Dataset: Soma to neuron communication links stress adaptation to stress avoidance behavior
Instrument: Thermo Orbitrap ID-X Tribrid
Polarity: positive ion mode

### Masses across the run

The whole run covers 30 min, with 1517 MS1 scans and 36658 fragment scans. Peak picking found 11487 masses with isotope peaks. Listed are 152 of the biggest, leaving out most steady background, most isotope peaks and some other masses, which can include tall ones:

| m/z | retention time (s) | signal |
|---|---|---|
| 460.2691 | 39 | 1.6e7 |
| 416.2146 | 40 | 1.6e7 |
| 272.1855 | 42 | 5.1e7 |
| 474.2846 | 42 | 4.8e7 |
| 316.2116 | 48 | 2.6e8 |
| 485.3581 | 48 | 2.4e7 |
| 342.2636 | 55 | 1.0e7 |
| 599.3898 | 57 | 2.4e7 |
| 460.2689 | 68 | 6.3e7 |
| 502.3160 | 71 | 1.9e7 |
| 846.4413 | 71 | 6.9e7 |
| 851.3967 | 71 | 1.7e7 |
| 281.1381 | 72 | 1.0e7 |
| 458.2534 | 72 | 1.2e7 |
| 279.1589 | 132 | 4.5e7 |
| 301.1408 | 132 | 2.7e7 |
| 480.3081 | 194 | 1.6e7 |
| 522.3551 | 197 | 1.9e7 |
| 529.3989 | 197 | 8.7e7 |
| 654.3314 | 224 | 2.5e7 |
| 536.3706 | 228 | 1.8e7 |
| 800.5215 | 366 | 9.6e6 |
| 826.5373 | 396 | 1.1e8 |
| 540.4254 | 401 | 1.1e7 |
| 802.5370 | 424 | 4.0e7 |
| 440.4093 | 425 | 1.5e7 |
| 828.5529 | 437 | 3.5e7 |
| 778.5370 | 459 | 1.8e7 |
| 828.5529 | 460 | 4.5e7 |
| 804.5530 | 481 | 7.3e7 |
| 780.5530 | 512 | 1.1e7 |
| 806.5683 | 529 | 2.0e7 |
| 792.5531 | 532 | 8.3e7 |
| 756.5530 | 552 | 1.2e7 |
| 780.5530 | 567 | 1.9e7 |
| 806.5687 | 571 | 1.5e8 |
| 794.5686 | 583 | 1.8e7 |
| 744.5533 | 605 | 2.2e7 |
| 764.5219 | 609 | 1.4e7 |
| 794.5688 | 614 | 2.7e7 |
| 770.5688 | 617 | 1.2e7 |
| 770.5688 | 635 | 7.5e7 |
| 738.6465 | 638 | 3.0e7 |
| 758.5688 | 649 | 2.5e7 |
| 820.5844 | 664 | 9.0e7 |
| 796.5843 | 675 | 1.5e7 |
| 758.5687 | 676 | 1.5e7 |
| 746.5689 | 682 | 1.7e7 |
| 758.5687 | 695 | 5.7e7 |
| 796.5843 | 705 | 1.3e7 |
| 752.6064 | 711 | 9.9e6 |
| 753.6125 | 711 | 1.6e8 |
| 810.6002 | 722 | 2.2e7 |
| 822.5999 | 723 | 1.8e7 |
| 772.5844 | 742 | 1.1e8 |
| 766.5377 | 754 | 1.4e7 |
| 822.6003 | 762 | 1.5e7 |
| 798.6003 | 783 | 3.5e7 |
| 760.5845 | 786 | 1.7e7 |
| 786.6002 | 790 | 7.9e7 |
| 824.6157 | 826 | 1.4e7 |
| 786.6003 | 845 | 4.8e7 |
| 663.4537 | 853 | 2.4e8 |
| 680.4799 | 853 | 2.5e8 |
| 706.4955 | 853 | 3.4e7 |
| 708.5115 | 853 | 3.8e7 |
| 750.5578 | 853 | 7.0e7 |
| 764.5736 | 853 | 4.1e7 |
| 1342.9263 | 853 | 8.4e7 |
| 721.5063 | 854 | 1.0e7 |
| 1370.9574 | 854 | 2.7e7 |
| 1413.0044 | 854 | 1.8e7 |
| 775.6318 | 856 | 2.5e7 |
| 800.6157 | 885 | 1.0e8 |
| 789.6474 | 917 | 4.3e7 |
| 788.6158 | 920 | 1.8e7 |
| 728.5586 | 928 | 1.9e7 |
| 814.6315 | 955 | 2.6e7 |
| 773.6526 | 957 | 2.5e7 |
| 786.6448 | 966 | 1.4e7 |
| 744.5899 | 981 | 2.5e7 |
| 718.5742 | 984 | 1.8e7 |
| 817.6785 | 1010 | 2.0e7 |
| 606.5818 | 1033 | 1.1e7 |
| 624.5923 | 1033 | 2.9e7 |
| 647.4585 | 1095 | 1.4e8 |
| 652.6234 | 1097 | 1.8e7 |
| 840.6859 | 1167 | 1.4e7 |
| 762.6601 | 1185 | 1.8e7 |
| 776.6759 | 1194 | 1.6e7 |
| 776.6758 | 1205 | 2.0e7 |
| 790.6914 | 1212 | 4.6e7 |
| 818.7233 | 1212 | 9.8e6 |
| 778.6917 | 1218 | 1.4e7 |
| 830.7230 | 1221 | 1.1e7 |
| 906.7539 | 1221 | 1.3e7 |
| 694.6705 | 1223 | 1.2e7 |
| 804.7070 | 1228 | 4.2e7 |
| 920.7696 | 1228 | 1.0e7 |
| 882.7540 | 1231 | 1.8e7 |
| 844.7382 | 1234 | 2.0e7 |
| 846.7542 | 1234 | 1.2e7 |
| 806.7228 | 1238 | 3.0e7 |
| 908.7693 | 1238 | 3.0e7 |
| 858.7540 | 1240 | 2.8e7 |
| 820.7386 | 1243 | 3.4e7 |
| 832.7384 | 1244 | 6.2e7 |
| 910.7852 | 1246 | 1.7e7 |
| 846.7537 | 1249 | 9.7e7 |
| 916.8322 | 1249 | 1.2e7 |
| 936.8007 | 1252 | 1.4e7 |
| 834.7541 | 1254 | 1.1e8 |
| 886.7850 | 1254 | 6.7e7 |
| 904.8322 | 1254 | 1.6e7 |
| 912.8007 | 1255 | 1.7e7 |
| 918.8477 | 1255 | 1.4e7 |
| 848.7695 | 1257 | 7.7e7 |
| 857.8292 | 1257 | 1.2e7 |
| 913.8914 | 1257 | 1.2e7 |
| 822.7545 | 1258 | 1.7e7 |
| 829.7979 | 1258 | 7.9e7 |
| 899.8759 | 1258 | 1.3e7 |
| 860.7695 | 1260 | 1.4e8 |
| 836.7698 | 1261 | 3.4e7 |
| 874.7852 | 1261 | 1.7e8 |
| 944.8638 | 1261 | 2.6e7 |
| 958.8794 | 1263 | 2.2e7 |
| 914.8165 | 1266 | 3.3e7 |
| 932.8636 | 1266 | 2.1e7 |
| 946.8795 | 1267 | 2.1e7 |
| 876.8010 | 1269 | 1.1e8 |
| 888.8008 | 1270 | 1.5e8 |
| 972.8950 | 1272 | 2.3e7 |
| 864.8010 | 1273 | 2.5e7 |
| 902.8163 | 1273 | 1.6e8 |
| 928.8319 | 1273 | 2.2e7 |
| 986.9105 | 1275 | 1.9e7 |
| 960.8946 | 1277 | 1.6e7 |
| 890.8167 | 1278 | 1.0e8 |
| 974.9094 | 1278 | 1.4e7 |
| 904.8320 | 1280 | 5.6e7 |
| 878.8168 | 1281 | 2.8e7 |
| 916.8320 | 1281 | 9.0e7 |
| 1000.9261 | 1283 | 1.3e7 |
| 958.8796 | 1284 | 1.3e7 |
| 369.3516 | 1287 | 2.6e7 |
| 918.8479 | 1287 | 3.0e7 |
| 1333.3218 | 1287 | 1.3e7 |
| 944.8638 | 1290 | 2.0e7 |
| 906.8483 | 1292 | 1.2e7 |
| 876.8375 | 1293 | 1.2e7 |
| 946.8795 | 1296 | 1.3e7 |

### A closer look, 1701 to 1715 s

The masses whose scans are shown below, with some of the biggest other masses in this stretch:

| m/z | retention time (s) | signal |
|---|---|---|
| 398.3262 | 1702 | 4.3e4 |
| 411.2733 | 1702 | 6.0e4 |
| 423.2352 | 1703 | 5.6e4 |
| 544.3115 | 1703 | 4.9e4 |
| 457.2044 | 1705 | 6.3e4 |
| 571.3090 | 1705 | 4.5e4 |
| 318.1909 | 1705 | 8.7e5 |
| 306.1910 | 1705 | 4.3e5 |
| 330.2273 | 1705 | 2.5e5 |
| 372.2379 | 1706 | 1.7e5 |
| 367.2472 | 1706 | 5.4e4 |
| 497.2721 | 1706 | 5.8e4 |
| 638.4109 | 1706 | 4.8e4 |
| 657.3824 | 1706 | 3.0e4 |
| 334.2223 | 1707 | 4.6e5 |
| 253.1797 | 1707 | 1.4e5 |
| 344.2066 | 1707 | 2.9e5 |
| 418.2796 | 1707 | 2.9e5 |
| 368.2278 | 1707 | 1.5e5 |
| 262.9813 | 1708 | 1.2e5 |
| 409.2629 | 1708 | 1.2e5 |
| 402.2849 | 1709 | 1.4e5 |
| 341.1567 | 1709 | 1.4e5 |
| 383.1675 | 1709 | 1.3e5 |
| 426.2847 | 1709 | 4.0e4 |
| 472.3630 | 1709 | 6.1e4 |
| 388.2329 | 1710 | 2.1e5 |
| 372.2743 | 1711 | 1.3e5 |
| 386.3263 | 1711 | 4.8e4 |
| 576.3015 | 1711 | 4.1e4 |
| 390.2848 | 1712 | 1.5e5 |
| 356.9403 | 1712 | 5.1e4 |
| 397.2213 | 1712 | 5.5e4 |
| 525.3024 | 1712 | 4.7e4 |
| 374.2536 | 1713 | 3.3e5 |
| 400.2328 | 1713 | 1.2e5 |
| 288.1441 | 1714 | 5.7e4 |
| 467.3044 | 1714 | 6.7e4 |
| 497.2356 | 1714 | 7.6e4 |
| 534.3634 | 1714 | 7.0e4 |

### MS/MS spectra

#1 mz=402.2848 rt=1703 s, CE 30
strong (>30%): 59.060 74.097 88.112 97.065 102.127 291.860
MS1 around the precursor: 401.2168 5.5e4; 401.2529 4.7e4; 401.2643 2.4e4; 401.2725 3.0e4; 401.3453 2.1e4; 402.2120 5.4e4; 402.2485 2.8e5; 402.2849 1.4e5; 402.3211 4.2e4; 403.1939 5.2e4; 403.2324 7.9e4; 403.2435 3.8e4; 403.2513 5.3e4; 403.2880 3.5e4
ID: Tentative composition C21H40NO6+. This scan alone may not settle the call. The spectrum may be mixed.
Assigned peaks: m/z 74.097 C4H12N+; m/z 88.112 C5H14N+; m/z 97.065 C6H9O+; m/z 102.127 C6H16N+

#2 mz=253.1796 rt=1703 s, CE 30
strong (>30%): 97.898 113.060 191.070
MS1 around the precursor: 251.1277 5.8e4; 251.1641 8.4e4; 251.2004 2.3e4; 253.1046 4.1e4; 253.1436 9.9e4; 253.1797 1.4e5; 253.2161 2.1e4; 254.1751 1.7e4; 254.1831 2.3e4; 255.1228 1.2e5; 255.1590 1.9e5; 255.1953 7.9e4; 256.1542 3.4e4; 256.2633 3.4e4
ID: Tentative composition C15H25O3+. This scan alone may not settle the call. The spectrum may be mixed.

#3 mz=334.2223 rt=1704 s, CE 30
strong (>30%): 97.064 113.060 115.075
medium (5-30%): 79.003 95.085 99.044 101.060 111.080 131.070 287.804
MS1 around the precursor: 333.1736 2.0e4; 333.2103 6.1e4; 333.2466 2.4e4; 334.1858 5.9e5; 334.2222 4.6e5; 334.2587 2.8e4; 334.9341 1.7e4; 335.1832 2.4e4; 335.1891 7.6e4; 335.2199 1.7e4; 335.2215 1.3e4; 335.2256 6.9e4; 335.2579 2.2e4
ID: Ion C16H32NO6+, likely [M+NH4]+ of C16H28O6; structure open. The spectrum may be mixed.
Assigned peaks: m/z 95.085 C7H11+; m/z 97.064 C6H9O+; m/z 99.044 C5H7O2+; m/z 101.060 C5H9O2+; m/z 111.080 C7H11O+; m/z 113.060 C6H9O2+; m/z 115.075 C6H11O2+; m/z 131.070 C6H11O3+

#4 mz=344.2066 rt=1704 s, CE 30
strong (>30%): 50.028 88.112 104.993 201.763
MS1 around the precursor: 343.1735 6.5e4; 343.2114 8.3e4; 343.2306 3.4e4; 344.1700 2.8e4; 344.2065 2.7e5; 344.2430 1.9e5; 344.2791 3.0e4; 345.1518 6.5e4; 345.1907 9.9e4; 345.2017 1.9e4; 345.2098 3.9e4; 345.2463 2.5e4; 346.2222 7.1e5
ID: Tentative composition C17H30NO6+. This scan alone may not settle the call. Much of the strong signal is not assigned to this ion. The spectrum may be mixed.

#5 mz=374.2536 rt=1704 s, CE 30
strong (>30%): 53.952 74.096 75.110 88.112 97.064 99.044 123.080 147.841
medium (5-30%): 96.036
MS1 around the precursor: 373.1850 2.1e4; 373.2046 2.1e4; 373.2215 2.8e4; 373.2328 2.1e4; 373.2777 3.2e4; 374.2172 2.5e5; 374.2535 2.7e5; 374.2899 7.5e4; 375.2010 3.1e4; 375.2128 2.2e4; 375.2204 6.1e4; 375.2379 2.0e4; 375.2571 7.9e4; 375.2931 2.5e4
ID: Tentative composition C19H36NO6+. The spectrum may be mixed.
Assigned peaks: m/z 74.096 C4H12N+; m/z 88.112 C5H14N+; m/z 97.064 C6H9O+; m/z 99.044 C5H7O2+; m/z 123.080 C8H11O+

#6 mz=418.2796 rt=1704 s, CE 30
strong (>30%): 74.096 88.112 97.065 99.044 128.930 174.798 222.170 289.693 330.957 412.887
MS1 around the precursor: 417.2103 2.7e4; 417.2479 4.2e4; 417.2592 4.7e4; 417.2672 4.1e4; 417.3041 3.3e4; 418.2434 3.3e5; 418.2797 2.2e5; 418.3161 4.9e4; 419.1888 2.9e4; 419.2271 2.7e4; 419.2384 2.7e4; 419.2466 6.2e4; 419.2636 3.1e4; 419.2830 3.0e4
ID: Tentative composition C21H40NO7+. This scan alone may not settle the call. The spectrum may be mixed.
Assigned peaks: m/z 74.096 C4H12N+; m/z 88.112 C5H14N+; m/z 97.065 C6H9O+; m/z 99.044 C5H7O2+; m/z 222.170 C10H24NO4+

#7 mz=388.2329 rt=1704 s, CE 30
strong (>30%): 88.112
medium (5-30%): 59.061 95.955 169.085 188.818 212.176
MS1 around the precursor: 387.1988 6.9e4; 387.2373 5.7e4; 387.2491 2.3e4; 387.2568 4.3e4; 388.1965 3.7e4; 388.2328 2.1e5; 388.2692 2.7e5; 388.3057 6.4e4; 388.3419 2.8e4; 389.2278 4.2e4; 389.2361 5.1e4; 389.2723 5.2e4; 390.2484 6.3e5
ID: Tentative composition C19H34NO7+. This scan alone may not settle the call. The spectrum may be mixed.
Assigned peaks: m/z 88.112 C5H14N+; m/z 169.085 C9H13O3+

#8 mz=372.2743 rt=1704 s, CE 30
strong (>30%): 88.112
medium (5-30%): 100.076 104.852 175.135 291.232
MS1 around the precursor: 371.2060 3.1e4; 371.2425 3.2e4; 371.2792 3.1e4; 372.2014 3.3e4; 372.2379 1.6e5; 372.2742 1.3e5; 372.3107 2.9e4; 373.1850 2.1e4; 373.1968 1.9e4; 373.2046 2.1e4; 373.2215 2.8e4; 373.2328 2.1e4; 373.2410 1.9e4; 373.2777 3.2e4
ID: Tentative composition C20H38NO5+. The spectrum may be mixed.
Assigned peaks: m/z 88.112 C5H14N+; m/z 100.076 C5H10NO+; m/z 175.135 C12H17N+•; m/z 291.232 C19H31O2+
Structure candidates for C20H38NO5 [M]+, most likely first: 18% CCOC(=O)C[N+]1(CC(O)COC2CC(C)CC(C)(C)C2)CCOCC1; 82% something else

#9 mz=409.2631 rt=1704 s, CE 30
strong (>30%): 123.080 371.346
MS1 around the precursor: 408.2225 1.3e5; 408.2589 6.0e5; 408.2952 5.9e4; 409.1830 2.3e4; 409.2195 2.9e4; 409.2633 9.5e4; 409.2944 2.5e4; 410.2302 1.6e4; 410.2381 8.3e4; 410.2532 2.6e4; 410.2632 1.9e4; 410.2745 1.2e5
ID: Ion C19H38NO8+, likely [M+NH4]+ of C19H34O8; structure open. The selected precursor is its M+1 isotope peak.

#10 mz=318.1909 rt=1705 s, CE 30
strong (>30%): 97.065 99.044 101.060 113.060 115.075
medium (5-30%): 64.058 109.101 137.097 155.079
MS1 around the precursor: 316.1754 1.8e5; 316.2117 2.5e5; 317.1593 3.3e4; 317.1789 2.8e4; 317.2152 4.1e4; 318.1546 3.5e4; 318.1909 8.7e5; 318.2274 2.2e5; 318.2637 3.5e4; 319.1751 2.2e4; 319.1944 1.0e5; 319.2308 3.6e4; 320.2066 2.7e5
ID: Tentative composition C15H28NO6+.
Assigned peaks: m/z 97.065 C6H9O+; m/z 99.044 C5H7O2+; m/z 101.060 C5H9O2+; m/z 109.101 C8H13+; m/z 113.060 C6H9O2+; m/z 115.075 C6H11O2+

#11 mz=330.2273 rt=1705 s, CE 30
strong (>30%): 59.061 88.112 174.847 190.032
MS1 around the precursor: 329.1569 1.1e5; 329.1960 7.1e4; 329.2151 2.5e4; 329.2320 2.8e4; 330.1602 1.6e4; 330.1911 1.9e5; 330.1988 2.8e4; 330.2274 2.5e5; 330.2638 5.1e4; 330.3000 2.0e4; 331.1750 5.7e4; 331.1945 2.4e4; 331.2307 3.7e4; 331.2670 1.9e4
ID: Tentative composition C17H32NO5+. Much of the strong signal is not assigned to this ion. The spectrum may be mixed.

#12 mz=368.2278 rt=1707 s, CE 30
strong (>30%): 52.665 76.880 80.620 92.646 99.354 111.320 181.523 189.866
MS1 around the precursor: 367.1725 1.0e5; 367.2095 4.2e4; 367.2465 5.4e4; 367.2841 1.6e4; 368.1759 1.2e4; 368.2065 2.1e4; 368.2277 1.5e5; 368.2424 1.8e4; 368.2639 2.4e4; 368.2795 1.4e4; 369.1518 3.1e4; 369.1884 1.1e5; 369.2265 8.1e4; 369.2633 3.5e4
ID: The ion is C16H34NO8+. Another ion of the same compound would help confirm this. Much of the strong signal is not assigned to this ion.

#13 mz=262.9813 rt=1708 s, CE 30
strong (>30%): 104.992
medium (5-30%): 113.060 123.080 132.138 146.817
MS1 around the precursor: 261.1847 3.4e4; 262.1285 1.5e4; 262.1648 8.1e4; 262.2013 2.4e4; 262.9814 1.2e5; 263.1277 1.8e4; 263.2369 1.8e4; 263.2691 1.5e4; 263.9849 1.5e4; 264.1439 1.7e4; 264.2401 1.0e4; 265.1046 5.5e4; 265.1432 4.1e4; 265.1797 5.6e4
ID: No annotation.

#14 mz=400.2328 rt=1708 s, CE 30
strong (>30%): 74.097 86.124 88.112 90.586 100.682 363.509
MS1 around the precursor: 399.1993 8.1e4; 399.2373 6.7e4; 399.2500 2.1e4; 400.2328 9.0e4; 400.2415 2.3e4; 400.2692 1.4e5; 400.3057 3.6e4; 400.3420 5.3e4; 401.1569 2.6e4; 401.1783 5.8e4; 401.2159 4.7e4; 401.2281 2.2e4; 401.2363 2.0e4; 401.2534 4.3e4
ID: Tentative composition C20H34NO7+. Much of the strong signal is not assigned to this ion. The spectrum may be mixed.

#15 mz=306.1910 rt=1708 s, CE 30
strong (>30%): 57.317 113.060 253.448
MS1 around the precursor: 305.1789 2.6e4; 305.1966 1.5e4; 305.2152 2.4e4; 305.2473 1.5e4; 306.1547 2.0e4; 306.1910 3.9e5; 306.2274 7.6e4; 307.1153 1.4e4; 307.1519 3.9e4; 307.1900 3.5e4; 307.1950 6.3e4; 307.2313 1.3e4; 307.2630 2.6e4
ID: The ion is C14H28NO6+. This scan alone may not settle the call.
Assigned peaks: m/z 113.060 C6H9O2+

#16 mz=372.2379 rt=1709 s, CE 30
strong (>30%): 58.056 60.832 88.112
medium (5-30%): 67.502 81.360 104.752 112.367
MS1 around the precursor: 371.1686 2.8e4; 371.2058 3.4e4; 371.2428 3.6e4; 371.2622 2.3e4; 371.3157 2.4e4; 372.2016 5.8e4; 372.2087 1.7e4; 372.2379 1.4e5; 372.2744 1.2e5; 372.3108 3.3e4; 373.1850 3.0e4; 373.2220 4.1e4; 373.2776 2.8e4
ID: Tentative composition C19H34NO6+. This scan alone may not settle the call. Much of the strong signal is not assigned to this ion. The spectrum may be mixed.

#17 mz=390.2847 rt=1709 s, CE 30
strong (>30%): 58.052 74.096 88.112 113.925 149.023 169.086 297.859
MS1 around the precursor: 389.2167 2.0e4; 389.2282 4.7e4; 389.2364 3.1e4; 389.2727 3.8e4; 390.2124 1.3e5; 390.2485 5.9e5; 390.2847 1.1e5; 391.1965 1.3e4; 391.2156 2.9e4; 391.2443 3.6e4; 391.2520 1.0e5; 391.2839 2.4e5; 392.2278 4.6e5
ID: Tentative composition C20H40NO6+. This scan alone may not settle the call. The spectrum may be mixed.
Assigned peaks: m/z 74.096 C4H12N+; m/z 88.112 C5H14N+; m/z 149.023 C8H5O3+; m/z 169.086 C9H13O3+

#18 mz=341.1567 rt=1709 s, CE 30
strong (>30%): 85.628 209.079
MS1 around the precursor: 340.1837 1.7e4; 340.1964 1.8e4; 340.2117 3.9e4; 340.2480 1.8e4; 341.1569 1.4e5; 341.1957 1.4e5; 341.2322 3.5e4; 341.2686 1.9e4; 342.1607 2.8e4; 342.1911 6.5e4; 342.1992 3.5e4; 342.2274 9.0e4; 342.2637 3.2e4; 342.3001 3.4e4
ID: Tentative composition C15H26NaO7+. Another ion of the same compound would help confirm this. The spectrum may be mixed.

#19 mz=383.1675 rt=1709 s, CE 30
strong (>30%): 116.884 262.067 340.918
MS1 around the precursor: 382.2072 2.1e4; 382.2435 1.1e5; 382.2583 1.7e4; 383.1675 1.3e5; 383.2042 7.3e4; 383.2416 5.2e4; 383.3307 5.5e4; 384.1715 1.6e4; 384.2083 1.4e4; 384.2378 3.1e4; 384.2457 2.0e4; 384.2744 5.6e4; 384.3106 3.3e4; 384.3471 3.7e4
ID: Tentative composition C17H28NaO8+. Another ion of the same compound would help confirm this. The spectrum may be mixed.

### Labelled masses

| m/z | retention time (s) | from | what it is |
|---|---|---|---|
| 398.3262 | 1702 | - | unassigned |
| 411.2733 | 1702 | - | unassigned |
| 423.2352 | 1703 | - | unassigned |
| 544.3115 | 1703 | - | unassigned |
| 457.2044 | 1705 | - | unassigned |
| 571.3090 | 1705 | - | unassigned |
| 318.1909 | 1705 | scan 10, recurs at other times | tentatively C15H28NO6+ (perhaps background, or a peak's tail) |
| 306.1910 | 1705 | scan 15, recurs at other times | probably C14H28NO6+ (perhaps background, or a peak's tail) |
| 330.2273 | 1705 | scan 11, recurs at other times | tentatively C17H32NO5+ (the spectrum may be mixed) (perhaps background, or a peak's tail) |
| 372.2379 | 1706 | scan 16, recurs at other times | tentatively C19H34NO6+ (the spectrum may be mixed) (perhaps background, or a peak's tail) |
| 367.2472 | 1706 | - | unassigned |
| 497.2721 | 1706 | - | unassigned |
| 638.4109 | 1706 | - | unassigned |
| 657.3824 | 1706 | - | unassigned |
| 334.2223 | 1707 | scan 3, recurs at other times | probably C16H28O6 [M+NH4]+ (the spectrum may be mixed) (perhaps background, or a peak's tail) |
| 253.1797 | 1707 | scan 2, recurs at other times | tentatively C15H25O3+ (the spectrum may be mixed) (perhaps background, or a peak's tail) |
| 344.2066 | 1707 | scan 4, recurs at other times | tentatively C17H30NO6+ (the spectrum may be mixed) (perhaps background, or a peak's tail) |
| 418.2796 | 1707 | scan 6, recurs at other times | tentatively C21H40NO7+ (the spectrum may be mixed) (perhaps background, or a peak's tail) |
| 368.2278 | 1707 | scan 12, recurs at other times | probably C16H34NO8+ (the spectrum may be mixed) (perhaps background, or a peak's tail) |
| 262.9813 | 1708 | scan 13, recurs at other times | unassigned (perhaps background, or a peak's tail) |
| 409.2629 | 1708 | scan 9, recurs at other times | perhaps an isotope peak of C19H38NO8+ (perhaps background, or a peak's tail) |
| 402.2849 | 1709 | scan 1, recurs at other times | tentatively C21H40NO6+ (the spectrum may be mixed) (perhaps background, or a peak's tail) |
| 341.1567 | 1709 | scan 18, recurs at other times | tentatively C15H26NaO7+ (the spectrum may be mixed) (perhaps background, or a peak's tail) |
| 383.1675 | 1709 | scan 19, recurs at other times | tentatively C17H28NaO8+ (the spectrum may be mixed) (perhaps background, or a peak's tail) |
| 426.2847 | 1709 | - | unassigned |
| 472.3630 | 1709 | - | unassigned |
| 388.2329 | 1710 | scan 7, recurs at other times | tentatively C19H34NO7+ (the spectrum may be mixed) (perhaps background, or a peak's tail) |
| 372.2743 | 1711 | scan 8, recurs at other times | tentatively C20H38NO5+ (the spectrum may be mixed) (perhaps background, or a peak's tail) |
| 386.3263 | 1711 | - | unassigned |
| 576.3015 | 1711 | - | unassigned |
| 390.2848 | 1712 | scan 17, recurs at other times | tentatively C20H40NO6+ (the spectrum may be mixed) (perhaps background, or a peak's tail) |
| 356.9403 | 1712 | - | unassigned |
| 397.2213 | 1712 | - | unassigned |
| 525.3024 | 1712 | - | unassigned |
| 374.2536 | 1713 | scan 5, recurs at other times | tentatively C19H36NO6+ (the spectrum may be mixed) (perhaps background, or a peak's tail) |
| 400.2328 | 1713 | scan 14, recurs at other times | tentatively C20H34NO7+ (the spectrum may be mixed) (perhaps background, or a peak's tail) |
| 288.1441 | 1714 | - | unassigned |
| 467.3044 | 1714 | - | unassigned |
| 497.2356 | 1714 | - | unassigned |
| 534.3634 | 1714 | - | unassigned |